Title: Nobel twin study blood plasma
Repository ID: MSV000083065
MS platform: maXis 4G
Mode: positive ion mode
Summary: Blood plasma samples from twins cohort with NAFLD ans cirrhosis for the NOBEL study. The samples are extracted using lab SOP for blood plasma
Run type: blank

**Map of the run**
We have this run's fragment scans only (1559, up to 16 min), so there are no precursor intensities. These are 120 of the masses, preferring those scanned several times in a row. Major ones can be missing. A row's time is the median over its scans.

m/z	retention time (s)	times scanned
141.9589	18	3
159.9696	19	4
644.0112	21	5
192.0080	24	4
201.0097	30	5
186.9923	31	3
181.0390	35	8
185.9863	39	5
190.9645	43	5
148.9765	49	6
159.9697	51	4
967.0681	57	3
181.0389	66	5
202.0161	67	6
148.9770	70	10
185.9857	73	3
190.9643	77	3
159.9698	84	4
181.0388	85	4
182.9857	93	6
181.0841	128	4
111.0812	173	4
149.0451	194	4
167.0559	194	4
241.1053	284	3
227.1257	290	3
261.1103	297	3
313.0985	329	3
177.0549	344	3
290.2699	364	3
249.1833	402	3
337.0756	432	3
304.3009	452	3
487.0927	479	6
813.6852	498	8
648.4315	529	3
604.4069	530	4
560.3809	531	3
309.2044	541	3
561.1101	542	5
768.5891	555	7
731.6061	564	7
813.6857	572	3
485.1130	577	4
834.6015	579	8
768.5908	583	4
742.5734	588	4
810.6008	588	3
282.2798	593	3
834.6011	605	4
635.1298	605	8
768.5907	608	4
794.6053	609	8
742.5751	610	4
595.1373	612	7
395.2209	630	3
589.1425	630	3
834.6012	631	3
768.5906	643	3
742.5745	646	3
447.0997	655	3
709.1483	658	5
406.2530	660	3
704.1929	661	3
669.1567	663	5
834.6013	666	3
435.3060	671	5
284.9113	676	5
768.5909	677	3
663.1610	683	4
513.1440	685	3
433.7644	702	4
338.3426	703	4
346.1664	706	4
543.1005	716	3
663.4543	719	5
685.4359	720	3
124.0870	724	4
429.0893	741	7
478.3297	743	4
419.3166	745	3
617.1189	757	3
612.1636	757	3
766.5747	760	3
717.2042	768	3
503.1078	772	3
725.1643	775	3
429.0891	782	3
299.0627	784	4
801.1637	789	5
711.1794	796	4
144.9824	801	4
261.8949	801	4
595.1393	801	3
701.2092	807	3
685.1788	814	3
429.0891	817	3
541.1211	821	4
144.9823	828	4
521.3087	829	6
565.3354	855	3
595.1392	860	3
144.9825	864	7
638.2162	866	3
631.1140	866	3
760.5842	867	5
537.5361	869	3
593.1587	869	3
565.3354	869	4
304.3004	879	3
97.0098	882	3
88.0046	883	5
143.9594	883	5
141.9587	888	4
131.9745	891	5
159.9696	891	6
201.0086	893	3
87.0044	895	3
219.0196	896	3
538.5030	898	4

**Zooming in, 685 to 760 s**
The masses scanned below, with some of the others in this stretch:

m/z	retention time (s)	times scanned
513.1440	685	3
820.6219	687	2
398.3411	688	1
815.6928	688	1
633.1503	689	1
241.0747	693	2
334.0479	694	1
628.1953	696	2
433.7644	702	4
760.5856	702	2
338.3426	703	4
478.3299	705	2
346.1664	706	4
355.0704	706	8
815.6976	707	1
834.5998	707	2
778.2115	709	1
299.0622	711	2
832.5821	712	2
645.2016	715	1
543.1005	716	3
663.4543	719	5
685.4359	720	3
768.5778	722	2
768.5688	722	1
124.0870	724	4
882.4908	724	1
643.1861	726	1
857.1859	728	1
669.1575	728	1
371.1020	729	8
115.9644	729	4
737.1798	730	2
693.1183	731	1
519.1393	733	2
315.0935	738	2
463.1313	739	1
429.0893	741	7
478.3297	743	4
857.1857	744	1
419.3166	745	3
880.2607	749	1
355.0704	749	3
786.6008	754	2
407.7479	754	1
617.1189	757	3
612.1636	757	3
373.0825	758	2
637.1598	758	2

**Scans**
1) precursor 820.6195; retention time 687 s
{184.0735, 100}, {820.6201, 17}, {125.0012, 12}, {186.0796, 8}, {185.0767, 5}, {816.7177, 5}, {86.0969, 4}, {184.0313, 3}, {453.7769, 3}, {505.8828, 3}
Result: [M+H]+ of PC O-40:6, C48H86NO7P (rule-based lipid annotation). Sum composition; the individual chains are not resolved.
Peak formulas, by exact mass: 184.0735 C5H15NO4P+; 820.6201 precursor

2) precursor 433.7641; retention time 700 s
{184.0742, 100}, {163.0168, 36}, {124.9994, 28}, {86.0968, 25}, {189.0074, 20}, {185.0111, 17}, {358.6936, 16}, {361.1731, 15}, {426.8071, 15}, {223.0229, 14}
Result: Unknown.

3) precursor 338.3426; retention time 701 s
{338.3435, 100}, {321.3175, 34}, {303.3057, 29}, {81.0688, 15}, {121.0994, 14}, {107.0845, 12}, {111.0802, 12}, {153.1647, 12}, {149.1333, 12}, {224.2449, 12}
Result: The ion is C22H44NO+.

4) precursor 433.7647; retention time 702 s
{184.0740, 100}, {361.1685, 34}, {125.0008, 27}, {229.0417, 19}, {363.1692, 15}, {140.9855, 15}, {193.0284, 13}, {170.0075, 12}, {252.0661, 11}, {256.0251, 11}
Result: No confident match or formula.

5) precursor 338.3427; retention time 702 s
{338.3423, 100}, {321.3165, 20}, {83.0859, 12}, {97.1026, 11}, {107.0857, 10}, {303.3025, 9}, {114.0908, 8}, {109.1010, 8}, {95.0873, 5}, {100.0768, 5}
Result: The ion is C22H44NO+.
Peak formulas, by exact mass: 83.0859 C6H11+; 107.0857 C8H11+; 109.1010 C8H13+; 114.0908 C6H12NO+; 321.3165 C22H41O+ (NH3 lost); 338.3423 precursor

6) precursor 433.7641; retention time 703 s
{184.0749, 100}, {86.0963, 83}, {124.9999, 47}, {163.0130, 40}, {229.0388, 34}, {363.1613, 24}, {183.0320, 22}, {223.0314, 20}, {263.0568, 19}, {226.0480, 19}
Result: No annotation.

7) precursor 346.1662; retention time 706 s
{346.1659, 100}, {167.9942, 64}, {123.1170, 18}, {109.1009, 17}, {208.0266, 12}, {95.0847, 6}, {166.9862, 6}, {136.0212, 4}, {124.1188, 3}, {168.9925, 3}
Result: Ion formula probably C19H24NO5+. The call may need more than this one scan.

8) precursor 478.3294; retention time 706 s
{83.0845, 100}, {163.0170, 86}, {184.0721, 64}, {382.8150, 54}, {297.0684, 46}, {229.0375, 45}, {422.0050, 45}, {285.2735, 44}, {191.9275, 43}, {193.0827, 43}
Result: Ion formula probably C24H49NO6P+. A better scan would help confirm this.

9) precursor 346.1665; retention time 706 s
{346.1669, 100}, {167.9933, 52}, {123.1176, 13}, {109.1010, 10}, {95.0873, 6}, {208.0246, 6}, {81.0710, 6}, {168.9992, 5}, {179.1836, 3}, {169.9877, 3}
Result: Ion formula probably C19H24NO5+. The call may need more than this one scan.
Peak formulas, by exact mass: 109.1010 C8H13+; 123.1176 C9H15+; 208.0246 C9H6NO5+; 346.1669 precursor

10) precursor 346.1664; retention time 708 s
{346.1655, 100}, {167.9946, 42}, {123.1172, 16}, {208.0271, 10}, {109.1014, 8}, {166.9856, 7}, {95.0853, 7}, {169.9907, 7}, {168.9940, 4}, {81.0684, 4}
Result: Ion formula probably C19H24NO5+. The call may need more than this one scan.

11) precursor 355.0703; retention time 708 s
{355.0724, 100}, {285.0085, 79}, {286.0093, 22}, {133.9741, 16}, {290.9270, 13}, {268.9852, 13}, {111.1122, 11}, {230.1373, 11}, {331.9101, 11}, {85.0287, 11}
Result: Unknown.

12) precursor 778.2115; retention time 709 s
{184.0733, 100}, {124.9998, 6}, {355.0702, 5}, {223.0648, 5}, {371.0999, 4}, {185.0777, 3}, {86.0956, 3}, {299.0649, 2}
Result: Reads as siloxane background ion. A better scan would help confirm this.

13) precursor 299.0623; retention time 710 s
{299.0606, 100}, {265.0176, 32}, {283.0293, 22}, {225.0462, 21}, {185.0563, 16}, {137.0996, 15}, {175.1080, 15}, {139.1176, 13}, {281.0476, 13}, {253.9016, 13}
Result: Ion formula probably C20H12OP+. Possibly formed in the source. Some main peaks are unassigned, so the spectrum may be mixed.

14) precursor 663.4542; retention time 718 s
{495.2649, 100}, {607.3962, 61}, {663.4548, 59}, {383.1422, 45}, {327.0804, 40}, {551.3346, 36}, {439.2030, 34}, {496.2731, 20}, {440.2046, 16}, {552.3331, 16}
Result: [M+H]+ of C42H63O4P; best candidate, uncertain: Tris(2,4-di-tert-butylphenyl)phosphate, CC(C)(C)c1ccc(OP(=O)(Oc2ccc(C(C)(C)C)cc2C(C)(C)C)Oc2ccc(C(C)(C)C)cc2C(C)(C)C)c(C(C)(C)C)c1.

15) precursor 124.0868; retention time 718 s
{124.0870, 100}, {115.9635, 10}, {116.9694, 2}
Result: The ion is C6H10N3+. A better scan would help confirm this.

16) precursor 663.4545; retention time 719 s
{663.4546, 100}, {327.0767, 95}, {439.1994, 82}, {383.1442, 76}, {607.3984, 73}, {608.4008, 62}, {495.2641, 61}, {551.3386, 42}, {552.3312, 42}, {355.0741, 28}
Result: C42H64O4P+; most likely C42H63O4P as [M+H]+. No structure assigned.

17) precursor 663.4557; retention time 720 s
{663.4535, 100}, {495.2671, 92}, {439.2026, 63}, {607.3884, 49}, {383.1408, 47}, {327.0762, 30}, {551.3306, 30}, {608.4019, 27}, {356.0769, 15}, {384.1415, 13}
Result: C42H64O4P+; most likely C42H63O4P as [M+H]+. No structure assigned. Class: Organic phosphoric acids and derivatives.
Chance of each structure for C42H63O4P [M+H]+: Tris(2,4-di-tert-butylphenyl)phosphate, CC(C)(C)c1ccc(OP(=O)(Oc2ccc(C(C)(C)C)cc2C(C)(C)C)Oc2ccc(C(C)(C)C)cc2C(C)(C)C)c(C(C)(C)C)c1: 31%; tris(2,6-ditert-butylphenyl) phosphate, CC(C)(C)c1cccc(C(C)(C)C)c1OP(=O)(Oc1c(C(C)(C)C)cccc1C(C)(C)C)Oc1c(C(C)(C)C)cccc1C(C)(C)C: 5%; other: 64%
Peak formulas, by exact mass: 327.0762 C18H16O4P+; 383.1408 C22H24O4P+; 439.2026 C26H32O4P+; 495.2671 C30H40O4P+; 551.3306 C34H48O4P+; 607.3884 C38H56O4P+ (C4H8 lost); 608.4019 C38H57O4P+•; 663.4535 precursor

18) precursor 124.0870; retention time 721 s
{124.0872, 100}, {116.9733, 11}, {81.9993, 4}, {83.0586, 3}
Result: Ion formula probably C6H10N3+.

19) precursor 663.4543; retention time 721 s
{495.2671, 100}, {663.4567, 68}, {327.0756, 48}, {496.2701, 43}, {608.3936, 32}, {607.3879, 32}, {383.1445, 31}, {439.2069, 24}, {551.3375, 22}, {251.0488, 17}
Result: C42H64O4P+; most likely C42H63O4P as [M+H]+. No structure assigned.

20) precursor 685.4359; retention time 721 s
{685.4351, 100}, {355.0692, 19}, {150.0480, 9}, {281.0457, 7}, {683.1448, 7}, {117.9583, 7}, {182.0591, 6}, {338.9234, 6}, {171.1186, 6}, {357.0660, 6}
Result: Elutes with scan 14, and the two masses fit one molecule, C42H63O4P, as [M+H]+ there and [M+Na]+ here. That would make the ion C42H63NaO4P+.

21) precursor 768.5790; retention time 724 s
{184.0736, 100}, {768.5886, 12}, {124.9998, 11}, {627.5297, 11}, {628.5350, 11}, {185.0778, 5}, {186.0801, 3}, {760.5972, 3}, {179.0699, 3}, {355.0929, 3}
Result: Ion formula probably C44H81NO7P+. What was isolated is the M+2 isotope of that ion.

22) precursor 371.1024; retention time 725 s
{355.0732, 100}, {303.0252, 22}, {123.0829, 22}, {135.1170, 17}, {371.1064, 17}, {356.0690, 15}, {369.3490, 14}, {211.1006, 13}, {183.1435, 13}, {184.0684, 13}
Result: No confident match or formula.

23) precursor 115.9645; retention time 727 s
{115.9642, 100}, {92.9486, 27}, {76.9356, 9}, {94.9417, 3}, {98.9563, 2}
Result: Reads as inorganic or metal-containing ion.

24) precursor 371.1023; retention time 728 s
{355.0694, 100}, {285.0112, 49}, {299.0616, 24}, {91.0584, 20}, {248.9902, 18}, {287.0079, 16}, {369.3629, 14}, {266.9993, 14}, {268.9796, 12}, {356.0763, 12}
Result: Reads as siloxane background ion. A better scan would help confirm this.

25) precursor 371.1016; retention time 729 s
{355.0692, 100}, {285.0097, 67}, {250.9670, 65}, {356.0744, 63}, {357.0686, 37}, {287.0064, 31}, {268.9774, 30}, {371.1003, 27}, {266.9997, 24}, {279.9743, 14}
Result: Reads as siloxane background ion. A better scan would help confirm this.

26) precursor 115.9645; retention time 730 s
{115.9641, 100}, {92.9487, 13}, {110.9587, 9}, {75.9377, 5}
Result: Reads as inorganic or metal-containing ion. A better scan would help confirm this.

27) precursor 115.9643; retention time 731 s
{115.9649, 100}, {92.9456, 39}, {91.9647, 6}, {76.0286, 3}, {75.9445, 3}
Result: Reads as inorganic or metal-containing ion.

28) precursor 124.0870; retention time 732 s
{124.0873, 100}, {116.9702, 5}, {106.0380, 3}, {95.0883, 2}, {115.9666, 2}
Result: Ion formula probably C6H10N3+.

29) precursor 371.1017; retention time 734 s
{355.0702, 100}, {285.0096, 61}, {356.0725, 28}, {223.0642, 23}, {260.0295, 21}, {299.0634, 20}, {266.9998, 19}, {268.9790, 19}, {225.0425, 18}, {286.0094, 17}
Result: Reads as siloxane background ion.

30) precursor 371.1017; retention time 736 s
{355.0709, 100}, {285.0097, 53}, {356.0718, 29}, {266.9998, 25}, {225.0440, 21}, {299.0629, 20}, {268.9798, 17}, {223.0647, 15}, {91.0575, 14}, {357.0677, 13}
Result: Reads as siloxane background ion.

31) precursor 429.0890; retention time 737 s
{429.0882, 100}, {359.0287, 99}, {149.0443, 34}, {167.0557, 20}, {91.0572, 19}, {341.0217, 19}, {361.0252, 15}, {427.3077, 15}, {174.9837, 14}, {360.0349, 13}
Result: Mass differences fit C5H8 to 361.0252.

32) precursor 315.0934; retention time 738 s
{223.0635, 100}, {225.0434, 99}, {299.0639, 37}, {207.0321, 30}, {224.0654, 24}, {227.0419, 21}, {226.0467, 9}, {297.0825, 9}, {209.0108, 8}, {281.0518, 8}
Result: Reads as siloxane background ion.

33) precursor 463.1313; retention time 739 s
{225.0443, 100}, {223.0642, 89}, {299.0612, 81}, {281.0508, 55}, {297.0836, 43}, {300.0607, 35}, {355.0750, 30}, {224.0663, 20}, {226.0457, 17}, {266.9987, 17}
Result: Unknown.

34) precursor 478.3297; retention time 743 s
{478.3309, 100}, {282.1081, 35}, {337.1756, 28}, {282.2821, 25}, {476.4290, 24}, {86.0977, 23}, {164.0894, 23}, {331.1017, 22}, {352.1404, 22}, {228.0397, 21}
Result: Ion formula probably C24H49NO6P+.

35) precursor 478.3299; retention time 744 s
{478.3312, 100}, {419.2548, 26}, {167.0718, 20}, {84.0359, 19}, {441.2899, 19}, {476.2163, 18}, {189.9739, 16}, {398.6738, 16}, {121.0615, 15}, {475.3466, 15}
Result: Ion formula probably C29H45NNaO3+. A better scan would help confirm this.

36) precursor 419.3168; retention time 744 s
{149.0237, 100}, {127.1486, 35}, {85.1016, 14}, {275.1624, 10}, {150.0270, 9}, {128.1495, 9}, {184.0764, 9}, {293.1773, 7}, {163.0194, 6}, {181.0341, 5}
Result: C26H43O4+; most likely C26H42O4 as [M+H]+. No structure assigned. A better scan would help confirm this.
Peak formulas, by exact mass: 85.1016 C6H13+; 127.1486 C9H19+; 149.0237 C8H5O3+

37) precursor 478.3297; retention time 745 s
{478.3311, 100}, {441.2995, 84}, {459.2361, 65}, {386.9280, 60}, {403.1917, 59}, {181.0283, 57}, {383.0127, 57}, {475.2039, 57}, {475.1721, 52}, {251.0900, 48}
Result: Ion formula probably C29H45NNaO3+. A better scan would help confirm this.

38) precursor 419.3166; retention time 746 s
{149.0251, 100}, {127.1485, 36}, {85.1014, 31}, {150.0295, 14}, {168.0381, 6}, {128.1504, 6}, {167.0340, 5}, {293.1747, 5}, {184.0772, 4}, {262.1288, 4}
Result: The ion is C26H43O4+. A better scan would help confirm this. Some main peaks are unassigned, so the spectrum may be mixed.

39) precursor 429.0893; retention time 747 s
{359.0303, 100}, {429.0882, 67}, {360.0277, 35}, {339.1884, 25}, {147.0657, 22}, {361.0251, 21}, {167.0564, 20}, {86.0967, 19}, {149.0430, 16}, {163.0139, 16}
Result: Mass differences fit C5H8 to 361.0251.

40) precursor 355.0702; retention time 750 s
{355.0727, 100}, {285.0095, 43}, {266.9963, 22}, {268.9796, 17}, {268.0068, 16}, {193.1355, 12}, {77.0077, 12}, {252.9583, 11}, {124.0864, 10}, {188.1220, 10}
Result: Unassigned.

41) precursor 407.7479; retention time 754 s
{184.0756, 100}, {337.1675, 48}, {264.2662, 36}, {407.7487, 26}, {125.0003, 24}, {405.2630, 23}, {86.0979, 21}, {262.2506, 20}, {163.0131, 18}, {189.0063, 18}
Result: Unassigned.

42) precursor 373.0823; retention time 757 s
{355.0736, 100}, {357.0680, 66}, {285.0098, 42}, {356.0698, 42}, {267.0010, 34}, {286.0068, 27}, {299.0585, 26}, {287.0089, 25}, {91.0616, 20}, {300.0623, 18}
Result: Reads as siloxane background ion. A better scan would help confirm this.

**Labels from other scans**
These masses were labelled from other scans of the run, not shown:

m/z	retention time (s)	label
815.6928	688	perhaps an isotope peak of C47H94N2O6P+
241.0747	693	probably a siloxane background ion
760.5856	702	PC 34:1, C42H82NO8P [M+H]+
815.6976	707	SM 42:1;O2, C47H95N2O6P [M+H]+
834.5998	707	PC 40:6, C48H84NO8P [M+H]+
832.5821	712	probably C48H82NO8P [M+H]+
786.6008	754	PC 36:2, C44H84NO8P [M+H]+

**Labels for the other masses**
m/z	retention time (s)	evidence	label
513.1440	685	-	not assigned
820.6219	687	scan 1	PC O-40:6, C48H86NO7P [M+H]+
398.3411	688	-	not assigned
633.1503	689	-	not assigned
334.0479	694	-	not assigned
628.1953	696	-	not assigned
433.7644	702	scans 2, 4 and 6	not assigned
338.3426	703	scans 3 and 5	probably C22H44NO+
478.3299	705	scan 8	tentatively C24H49NO6P+
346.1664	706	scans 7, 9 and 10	tentatively C19H24NO5+
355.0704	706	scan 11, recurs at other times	not assigned (perhaps background, or a peak's tail)
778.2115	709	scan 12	probably a siloxane background ion
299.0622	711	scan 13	tentatively C20H12OP+ (the spectrum may be mixed)
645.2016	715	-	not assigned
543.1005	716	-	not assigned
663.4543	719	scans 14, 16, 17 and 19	tentatively Tris(2,4-di-tert-butylphenyl)phosphate, C42H63O4P [M+H]+, usually a lab contaminant
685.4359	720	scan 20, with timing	probably [M+Na]+ of the molecule that gives 663.4543 (tentatively Tris(2,4-di-tert-butylphenyl)phosphate), usually a lab contaminant
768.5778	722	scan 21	perhaps an isotope peak of C44H81NO7P+
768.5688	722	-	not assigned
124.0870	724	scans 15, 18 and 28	probably C6H10N3+
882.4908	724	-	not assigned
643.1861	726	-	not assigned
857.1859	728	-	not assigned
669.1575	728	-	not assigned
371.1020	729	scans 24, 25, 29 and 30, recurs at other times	probably a siloxane background ion (perhaps background, or a peak's tail)
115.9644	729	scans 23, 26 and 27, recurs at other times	probably an inorganic or metal-containing ion (perhaps background, or a peak's tail)
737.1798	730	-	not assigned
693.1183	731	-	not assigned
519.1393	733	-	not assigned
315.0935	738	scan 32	probably a siloxane background ion
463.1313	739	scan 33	not assigned
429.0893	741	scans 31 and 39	not assigned
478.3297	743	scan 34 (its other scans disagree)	tentatively C24H49NO6P+
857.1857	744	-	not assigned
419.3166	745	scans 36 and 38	probably C26H42O4 [M+H]+
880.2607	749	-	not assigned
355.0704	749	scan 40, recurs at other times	not assigned (perhaps background, or a peak's tail)
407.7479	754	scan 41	not assigned
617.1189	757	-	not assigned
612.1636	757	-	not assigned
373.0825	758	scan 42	probably a siloxane background ion
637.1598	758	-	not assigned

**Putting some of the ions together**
- At 719 s, 2 masses probably come from one molecule, tentatively Tris(2,4-di-tert-butylphenyl)phosphate (C42H63O4P), usually a lab contaminant: 663.4543 [M+H]+ and 685.4359 [M+Na]+.